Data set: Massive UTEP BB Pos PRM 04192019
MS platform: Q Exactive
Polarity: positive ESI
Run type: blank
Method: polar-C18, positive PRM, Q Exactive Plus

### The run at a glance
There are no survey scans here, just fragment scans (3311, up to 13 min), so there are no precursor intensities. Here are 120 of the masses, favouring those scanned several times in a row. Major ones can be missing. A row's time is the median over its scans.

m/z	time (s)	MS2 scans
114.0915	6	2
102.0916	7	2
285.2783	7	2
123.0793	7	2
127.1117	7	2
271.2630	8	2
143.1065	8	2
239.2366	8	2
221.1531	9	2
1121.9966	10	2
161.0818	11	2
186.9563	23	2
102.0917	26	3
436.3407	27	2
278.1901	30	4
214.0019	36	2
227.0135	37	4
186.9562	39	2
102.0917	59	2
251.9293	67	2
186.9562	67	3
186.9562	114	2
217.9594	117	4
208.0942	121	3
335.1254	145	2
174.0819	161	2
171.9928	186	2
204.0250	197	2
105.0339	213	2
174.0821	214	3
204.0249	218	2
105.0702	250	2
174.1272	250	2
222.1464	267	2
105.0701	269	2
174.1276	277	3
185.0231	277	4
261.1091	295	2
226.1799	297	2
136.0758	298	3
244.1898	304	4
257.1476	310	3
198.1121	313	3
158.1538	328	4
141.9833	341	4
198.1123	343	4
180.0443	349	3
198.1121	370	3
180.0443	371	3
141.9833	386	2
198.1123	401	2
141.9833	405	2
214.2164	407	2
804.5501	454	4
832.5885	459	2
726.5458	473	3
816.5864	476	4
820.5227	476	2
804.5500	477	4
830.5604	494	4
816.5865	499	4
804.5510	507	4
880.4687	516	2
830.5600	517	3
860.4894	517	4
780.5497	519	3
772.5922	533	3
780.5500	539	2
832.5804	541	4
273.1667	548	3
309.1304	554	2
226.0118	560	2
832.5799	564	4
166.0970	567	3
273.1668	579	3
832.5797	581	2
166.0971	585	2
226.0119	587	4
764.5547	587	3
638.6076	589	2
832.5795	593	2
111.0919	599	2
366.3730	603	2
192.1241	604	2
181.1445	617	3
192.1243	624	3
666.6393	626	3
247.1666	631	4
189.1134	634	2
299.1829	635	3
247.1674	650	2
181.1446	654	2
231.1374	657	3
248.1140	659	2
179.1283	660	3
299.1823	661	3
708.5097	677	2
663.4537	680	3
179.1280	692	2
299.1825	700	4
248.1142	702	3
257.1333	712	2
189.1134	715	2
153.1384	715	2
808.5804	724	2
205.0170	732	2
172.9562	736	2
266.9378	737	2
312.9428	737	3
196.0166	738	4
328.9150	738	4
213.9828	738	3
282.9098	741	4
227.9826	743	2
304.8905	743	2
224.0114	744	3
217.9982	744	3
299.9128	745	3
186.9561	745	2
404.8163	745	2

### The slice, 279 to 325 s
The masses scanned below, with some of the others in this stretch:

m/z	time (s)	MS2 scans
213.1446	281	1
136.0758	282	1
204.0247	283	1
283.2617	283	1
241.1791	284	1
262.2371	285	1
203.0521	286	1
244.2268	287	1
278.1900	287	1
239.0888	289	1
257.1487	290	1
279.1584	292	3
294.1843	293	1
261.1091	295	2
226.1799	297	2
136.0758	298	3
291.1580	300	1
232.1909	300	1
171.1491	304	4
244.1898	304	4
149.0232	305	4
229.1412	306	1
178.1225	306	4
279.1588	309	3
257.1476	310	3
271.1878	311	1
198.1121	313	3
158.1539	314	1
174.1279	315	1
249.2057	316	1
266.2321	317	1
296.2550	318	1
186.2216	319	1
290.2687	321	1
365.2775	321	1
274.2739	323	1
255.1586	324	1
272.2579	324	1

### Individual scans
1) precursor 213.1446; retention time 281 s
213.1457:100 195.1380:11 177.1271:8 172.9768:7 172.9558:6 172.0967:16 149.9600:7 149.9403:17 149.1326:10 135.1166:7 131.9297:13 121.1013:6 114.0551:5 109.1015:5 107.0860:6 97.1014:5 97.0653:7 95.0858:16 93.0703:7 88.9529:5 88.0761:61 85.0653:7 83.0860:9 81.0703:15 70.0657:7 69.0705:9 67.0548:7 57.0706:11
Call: Tentative composition C7H21N2O5+. This spectrum alone may not be enough to confirm it.
Peak formulas, by exact mass:
- 213.1457: precursor
- 114.0551: C5H8NO2+
- 97.0653: C6H9O+
- 88.0761: C4H10NO+
- 85.0653: C5H9O+
- 83.0860: C6H11+
- 81.0703: C6H9+
- 70.0657: C4H8N+
- 69.0705: C5H9+
- 67.0548: C5H7+
- 57.0706: C4H9+

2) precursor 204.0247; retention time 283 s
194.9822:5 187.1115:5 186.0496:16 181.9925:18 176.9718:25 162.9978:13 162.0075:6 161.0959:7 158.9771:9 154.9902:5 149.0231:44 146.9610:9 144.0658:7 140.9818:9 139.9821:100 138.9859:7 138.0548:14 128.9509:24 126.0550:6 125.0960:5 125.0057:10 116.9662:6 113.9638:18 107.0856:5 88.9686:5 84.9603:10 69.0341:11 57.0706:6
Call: Unknown.

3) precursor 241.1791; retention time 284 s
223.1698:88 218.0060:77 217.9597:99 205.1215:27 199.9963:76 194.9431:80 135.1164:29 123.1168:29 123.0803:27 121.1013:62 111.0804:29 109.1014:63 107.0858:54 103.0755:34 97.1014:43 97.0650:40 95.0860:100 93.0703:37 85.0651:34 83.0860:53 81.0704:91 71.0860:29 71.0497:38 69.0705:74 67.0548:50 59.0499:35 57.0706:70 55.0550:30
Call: Precursor loses H2O to 223.1698. By mass alone: 135.1164 C10H15+, 123.1168 C9H15+, 121.1013 C9H13+, 109.1014 C8H13+, 107.0858 C8H11+, 97.1014 C7H13+, 95.0860 C7H11+, 93.0703 C7H9+, 83.0860 C6H11+, 81.0704 C6H9+, 71.0860 C5H11+, 71.0497 C4H7O+, 69.0705 C5H9+, 67.0548 C5H7+, 59.0499 C3H7O+, 57.0706 C4H9+, 55.0550 C4H7+.

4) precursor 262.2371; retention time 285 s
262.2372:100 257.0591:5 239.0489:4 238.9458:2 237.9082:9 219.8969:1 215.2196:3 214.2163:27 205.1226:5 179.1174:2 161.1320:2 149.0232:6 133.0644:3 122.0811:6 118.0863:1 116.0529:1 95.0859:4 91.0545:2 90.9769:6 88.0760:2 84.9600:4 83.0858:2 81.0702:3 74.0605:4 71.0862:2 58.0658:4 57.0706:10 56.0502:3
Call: Tentative composition C14H32NO3+.
Peak formulas, by exact mass:
- 262.2372: precursor
- 214.2163: C13H28NO+
- 122.0811: C4H12NO3+
- 118.0863: C5H12NO2+
- 95.0859: C7H11+
- 91.0545: C7H7+
- 88.0760: C4H10NO+
- 83.0858: C6H11+
- 81.0702: C6H9+
- 74.0605: C3H8NO+
- 71.0862: C5H11+
- 58.0658: C3H8N+
- 57.0706: C4H9+
- 56.0502: C3H6N+

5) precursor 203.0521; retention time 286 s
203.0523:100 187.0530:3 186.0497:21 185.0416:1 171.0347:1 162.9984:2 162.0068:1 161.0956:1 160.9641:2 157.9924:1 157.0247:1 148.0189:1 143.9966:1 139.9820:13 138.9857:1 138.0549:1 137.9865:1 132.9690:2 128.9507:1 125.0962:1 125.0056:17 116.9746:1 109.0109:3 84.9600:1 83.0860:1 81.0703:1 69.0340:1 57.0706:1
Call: [M+H]+ of C12H10OS, probably Diphenylsulfoxide, [O-][S+](c1ccccc1)c1ccccc1.
Peak formulas, by exact mass:
- 203.0523: precursor
- 186.0497: C12H10S+•
- 125.0056: C6H5OS+ (*[S+]([O-])c1ccccc1)
- 109.0109: C6H5S+
- 69.0340: C4H5O+
Ranked candidates for C12H10OS [M+H]+:
- Diphenylsulfoxide, [O-][S+](c1ccccc1)c1ccccc1, p=0.87
- other, p=0.13

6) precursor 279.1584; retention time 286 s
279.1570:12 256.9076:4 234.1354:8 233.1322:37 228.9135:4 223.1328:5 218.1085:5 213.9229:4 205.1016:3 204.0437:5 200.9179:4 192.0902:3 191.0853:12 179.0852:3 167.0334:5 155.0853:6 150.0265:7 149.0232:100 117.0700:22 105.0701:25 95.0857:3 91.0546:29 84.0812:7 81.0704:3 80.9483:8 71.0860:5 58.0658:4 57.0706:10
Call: C16H23O4+; most likely C16H22O4 as [M+H]+. No structure assigned. Likely class: Benzene and substituted derivatives.
Peak formulas, by exact mass:
- 279.1570: precursor
- 223.1328: C13H19O3+
- 191.0853: C15H11+
- 167.0334: C8H7O4+
- 149.0232: C8H5O3+
- 117.0700: C9H9+
- 105.0701: C8H9+
- 91.0546: C7H7+
- 71.0860: C5H11+
- 57.0706: C4H9+
Ranked candidates for C16H22O4 [M+H]+:
- Octyl hydrogen phthalate, CCCCCCCCOC(=O)c1ccccc1C(=O)O, p=0.12
- other, p=0.88

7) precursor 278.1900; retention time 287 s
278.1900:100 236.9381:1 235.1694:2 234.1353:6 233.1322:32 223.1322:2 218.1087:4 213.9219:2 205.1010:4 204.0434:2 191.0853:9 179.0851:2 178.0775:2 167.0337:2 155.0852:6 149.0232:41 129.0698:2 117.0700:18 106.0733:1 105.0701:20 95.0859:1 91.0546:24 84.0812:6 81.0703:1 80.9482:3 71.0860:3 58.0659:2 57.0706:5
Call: Composition C20H24N+; not identified further. Likely class: Dibenzocycloheptenes.
Peak formulas, by exact mass:
- 278.1900: precursor
- 233.1322: C18H17+
- 205.1010: C16H13+
- 191.0853: C15H11+
- 179.0851: C14H11+
- 155.0852: C12H11+
- 129.0698: C10H9+
- 117.0700: C9H9+
- 105.0701: C8H9+
- 91.0546: C7H7+
- 84.0812: C5H10N+
- 71.0860: C5H11+
- 58.0659: C3H8N+
- 57.0706: C4H9+

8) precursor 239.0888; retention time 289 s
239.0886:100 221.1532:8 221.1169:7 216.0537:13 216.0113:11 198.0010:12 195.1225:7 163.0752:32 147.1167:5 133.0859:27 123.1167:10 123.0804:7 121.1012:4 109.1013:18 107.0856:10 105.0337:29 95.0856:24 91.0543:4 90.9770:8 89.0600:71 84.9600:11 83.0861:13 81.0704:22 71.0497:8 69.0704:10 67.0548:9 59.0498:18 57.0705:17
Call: Tentative composition C10H16NaO5+.
Peak formulas, by exact mass:
- 239.0886: precursor
- 163.0752: C10H11O2+
- 133.0859: C6H13O3+
- 123.0804: C8H11O+
- 121.1012: C9H13+
- 109.1013: C8H13+
- 107.0856: C8H11+
- 105.0337: C7H5O+
- 95.0856: C7H11+
- 91.0543: C7H7+
- 89.0600: C4H9O2+
- 83.0861: C6H11+
- 81.0704: C6H9+
- 71.0497: C4H7O+
- 69.0704: C5H9+
- 67.0548: C5H7+
- 59.0498: C3H7O+
- 57.0705: C4H9+

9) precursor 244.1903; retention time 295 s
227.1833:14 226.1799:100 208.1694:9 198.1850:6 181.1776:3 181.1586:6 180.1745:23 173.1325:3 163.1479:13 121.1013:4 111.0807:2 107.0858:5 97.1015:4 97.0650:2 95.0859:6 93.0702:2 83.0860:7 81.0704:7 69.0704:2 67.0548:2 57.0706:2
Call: C13H26NO3+; most likely C13H25NO3 as [M+H]+. No structure assigned. Likely class: Fatty Acyls.
Peak formulas, by exact mass:
- 226.1799: C13H24NO2+
- 208.1694: C13H22NO+
- 198.1850: C12H24NO+
- 181.1586: C12H21O+
- 180.1745: C12H22N+
- 163.1479: C12H19+
- 107.0858: C8H11+
- 97.1015: C7H13+
- 95.0859: C7H11+
- 83.0860: C6H11+
- 81.0704: C6H9+
Ranked candidates for C13H25NO3 [M+H]+:
- 13-amino-13-oxotridecanoic acid, NC(=O)CCCCCCCCCCCC(=O)O (in silico), p=0.21
- other, p=0.79

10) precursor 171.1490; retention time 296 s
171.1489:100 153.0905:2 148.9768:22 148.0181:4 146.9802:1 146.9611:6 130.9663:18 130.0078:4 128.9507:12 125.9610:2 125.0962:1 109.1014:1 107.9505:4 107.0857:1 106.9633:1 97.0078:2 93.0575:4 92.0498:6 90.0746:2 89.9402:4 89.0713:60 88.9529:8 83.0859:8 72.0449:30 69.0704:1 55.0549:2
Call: Composition C9H19N2O+; not identified further.
Peak formulas, by exact mass:
- 171.1489: precursor
- 92.0498: C6H6N+
- 89.0713: C3H9N2O+
- 83.0859: C6H11+
- 72.0449: C3H6NO+
- 55.0549: C4H7+
Ranked candidates for C9H18N2O [M+H]+:
- 3-Cyclohexyl-1,1-dimethylurea, CN(C)C(=O)NC1CCCCC1, p=0.18
- other, p=0.82

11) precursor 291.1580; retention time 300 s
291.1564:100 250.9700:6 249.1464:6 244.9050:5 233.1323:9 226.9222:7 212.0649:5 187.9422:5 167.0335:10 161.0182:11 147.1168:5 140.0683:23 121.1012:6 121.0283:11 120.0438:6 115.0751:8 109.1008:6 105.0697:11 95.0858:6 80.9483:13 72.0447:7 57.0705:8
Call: By mass alone: 147.1168 C11H15+, 121.1012 C9H13+, 109.1008 C8H13+, 105.0697 C8H9+, 95.0858 C7H11+, 72.0447 C3H6NO+, 57.0705 C4H9+.

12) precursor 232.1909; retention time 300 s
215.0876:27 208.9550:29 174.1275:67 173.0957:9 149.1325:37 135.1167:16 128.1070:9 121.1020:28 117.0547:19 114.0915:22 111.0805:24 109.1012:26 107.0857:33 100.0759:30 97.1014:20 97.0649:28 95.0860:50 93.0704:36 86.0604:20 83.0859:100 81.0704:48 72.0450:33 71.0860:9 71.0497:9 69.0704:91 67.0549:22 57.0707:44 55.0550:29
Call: C12H26NO3+; most likely C12H25NO3 as [M+H]+. No structure assigned.
Peak formulas, by exact mass:
- 149.1325: C11H17+
- 135.1167: C10H15+
- 128.1070: C7H14NO+
- 121.1020: C9H13+
- 117.0547: C5H9O3+
- 114.0915: C6H12NO+
- 111.0805: C7H11O+
- 109.1012: C8H13+
- 107.0857: C8H11+
- 100.0759: C5H10NO+
- 97.1014: C7H13+
- 97.0649: C6H9O+
- 95.0860: C7H11+
- 93.0704: C7H9+
- 86.0604: C4H8NO+
- 83.0859: C6H11+
- 81.0704: C6H9+
- 72.0450: C3H6NO+
- 71.0860: C5H11+
- 71.0497: C4H7O+
- 69.0704: C5H9+
- 67.0549: C5H7+
- 57.0707: C4H9+
- 55.0550: C4H7+

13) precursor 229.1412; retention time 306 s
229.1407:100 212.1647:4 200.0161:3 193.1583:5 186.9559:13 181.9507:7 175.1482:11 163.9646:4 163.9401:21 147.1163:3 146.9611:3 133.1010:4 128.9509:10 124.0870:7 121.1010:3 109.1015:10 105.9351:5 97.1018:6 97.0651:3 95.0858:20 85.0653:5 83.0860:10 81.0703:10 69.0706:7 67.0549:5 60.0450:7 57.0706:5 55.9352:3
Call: Tentative composition C10H22NaO4+. This spectrum alone may not be enough to confirm it.
Peak formulas, by exact mass:
- 229.1407: precursor
- 133.1010: C10H13+
- 121.1010: C9H13+
- 109.1015: C8H13+
- 97.1018: C7H13+
- 97.0651: C6H9O+
- 95.0858: C7H11+
- 85.0653: C5H9O+
- 83.0860: C6H11+
- 81.0703: C6H9+
- 69.0706: C5H9+
- 67.0549: C5H7+
- 57.0706: C4H9+

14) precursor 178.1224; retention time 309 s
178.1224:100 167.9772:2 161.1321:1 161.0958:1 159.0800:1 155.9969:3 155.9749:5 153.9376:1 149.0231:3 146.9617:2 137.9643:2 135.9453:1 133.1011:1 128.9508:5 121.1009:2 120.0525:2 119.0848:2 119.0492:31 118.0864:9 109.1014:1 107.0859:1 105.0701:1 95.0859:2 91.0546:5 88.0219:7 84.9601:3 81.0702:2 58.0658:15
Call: C11H16NO+; most likely C11H15NO as [M+H]+. No structure assigned.
Peak formulas, by exact mass:
- 178.1224: precursor
- 133.1011: C10H13+
- 121.1009: C9H13+
- 119.0848: C9H11+
- 119.0492: C8H7O+
- 107.0859: C8H11+
- 95.0859: C7H11+
- 91.0546: C7H7+
- 81.0702: C6H9+
- 58.0658: C3H8N+

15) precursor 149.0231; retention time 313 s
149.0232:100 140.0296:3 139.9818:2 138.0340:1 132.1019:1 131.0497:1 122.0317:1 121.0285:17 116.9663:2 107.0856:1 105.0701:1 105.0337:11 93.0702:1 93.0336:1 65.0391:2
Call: Composition C8H5O3+; not identified further.
Peak formulas, by exact mass:
- 149.0232: precursor
- 121.0285: C7H5O2+
- 105.0337: C7H5O+
- 93.0336: C6H5O+
- 65.0391: C5H5+

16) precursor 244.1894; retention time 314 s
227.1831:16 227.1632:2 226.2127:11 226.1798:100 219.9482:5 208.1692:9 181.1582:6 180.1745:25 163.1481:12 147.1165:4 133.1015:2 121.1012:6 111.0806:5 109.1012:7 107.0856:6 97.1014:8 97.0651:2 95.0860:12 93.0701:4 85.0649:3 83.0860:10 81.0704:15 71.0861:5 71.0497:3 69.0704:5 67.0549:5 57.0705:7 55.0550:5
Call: C13H26NO3+; most likely C13H25NO3 as [M+H]+. No structure assigned. Likely class: Fatty Acyls.
Peak formulas, by exact mass:
- 226.1798: C13H24NO2+
- 208.1692: C13H22NO+
- 181.1582: C12H21O+
- 180.1745: C12H22N+
- 163.1481: C12H19+
- 147.1165: C11H15+
- 121.1012: C9H13+
- 111.0806: C7H11O+
- 109.1012: C8H13+
- 107.0856: C8H11+
- 97.1014: C7H13+
- 95.0860: C7H11+
- 93.0701: C7H9+
- 83.0860: C6H11+
- 81.0704: C6H9+
- 71.0861: C5H11+
- 69.0704: C5H9+
- 67.0549: C5H7+
- 57.0705: C4H9+
- 55.0550: C4H7+
Ranked candidates for C13H25NO3 [M+H]+:
- 13-amino-13-oxotridecanoic acid, NC(=O)CCCCCCCCCCCC(=O)O (in silico), p=0.21
- other, p=0.79

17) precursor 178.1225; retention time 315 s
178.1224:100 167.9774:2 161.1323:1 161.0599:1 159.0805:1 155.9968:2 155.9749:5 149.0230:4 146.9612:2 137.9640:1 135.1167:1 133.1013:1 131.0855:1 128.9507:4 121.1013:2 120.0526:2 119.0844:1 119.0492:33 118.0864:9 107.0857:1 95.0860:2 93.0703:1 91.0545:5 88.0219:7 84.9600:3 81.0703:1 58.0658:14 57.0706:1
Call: C11H16NO+; most likely C11H15NO as [M+H]+. No structure assigned.
Peak formulas, by exact mass:
- 178.1224: precursor
- 121.1013: C9H13+
- 119.0492: C8H7O+
- 95.0860: C7H11+
- 91.0545: C7H7+
- 81.0703: C6H9+
- 58.0658: C3H8N+

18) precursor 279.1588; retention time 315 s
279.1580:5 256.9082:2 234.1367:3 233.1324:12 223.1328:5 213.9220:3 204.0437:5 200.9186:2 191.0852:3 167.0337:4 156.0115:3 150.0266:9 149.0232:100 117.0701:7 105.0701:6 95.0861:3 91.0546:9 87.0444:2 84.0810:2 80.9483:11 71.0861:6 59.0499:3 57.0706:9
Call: C16H23O4+; most likely C16H22O4 as [M+H]+. No structure assigned. Likely class: Benzene and substituted derivatives.
Peak formulas, by exact mass:
- 279.1580: precursor
- 223.1328: C13H19O3+
- 167.0337: C8H7O4+
- 149.0232: C8H5O3+
- 117.0701: C9H9+
- 105.0701: C8H9+
- 91.0546: C7H7+
- 71.0861: C5H11+
- 57.0706: C4H9+
Ranked candidates for C16H22O4 [M+H]+:
- Octyl hydrogen phthalate, CCCCCCCCOC(=O)c1ccccc1C(=O)O, p=0.25
- Diisobutyl phthalate, CC(C)COC(=O)c1ccccc1C(=O)OCC(C)C, p=0.07
- MEHP, CCCCC(CC)COC(=O)c1ccccc1C(=O)O, p=0.06
- other, p=0.62

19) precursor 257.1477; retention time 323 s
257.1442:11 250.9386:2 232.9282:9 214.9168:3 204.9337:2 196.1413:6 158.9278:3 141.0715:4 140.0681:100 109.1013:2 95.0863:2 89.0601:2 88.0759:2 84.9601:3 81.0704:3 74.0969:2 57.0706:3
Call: Composition C10H22N2NaO4+; not identified further.
Peak formulas, by exact mass:
- 140.0681: C5H11NNaO2+

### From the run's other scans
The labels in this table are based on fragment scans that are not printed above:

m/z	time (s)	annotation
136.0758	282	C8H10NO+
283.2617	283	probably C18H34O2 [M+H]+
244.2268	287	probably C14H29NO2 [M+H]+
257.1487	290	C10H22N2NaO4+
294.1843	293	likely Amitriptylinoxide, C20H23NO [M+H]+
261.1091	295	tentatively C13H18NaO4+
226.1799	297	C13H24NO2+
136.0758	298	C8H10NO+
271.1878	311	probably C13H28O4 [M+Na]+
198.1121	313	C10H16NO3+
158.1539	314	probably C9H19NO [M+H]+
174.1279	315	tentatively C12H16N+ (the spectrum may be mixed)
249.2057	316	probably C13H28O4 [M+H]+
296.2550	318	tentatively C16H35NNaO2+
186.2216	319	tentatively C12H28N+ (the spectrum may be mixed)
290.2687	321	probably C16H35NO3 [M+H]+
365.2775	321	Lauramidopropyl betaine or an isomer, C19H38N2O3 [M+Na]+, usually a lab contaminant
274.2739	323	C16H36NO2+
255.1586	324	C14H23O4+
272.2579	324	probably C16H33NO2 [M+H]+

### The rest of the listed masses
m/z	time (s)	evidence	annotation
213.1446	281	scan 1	tentatively C7H21N2O5+
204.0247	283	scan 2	unknown
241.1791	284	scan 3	unknown
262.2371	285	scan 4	tentatively C14H32NO3+
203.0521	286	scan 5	likely Diphenylsulfoxide, C12H10OS [M+H]+, usually a lab contaminant
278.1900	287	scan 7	C20H24N+
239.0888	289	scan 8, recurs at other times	tentatively C10H16NaO5+ (perhaps background, or a peak's tail)
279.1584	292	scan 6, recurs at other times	probably C16H22O4 [M+H]+ (perhaps background, or a peak's tail)
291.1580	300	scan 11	unknown
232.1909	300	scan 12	probably C12H25NO3 [M+H]+
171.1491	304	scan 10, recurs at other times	C9H19N2O+ (perhaps background, or a peak's tail)
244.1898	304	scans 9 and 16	probably C13H25NO3 [M+H]+
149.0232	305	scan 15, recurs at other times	C8H5O3+ (perhaps background, or a peak's tail)
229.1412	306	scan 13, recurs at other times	tentatively C10H22NaO4+ (perhaps background, or a peak's tail)
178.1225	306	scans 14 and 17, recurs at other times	probably C11H15NO [M+H]+ (perhaps background, or a peak's tail)
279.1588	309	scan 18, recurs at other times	probably C16H22O4 [M+H]+ (perhaps background, or a peak's tail)
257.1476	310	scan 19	C10H22N2NaO4+
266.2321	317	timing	probably [M+NH4]+ of the molecule that gives 249.2057 (C13H28O4)

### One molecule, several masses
- At 316 s, 2 masses probably come from one molecule, C13H28O4: 249.2057 [M+H]+ and 266.2321 [M+NH4]+.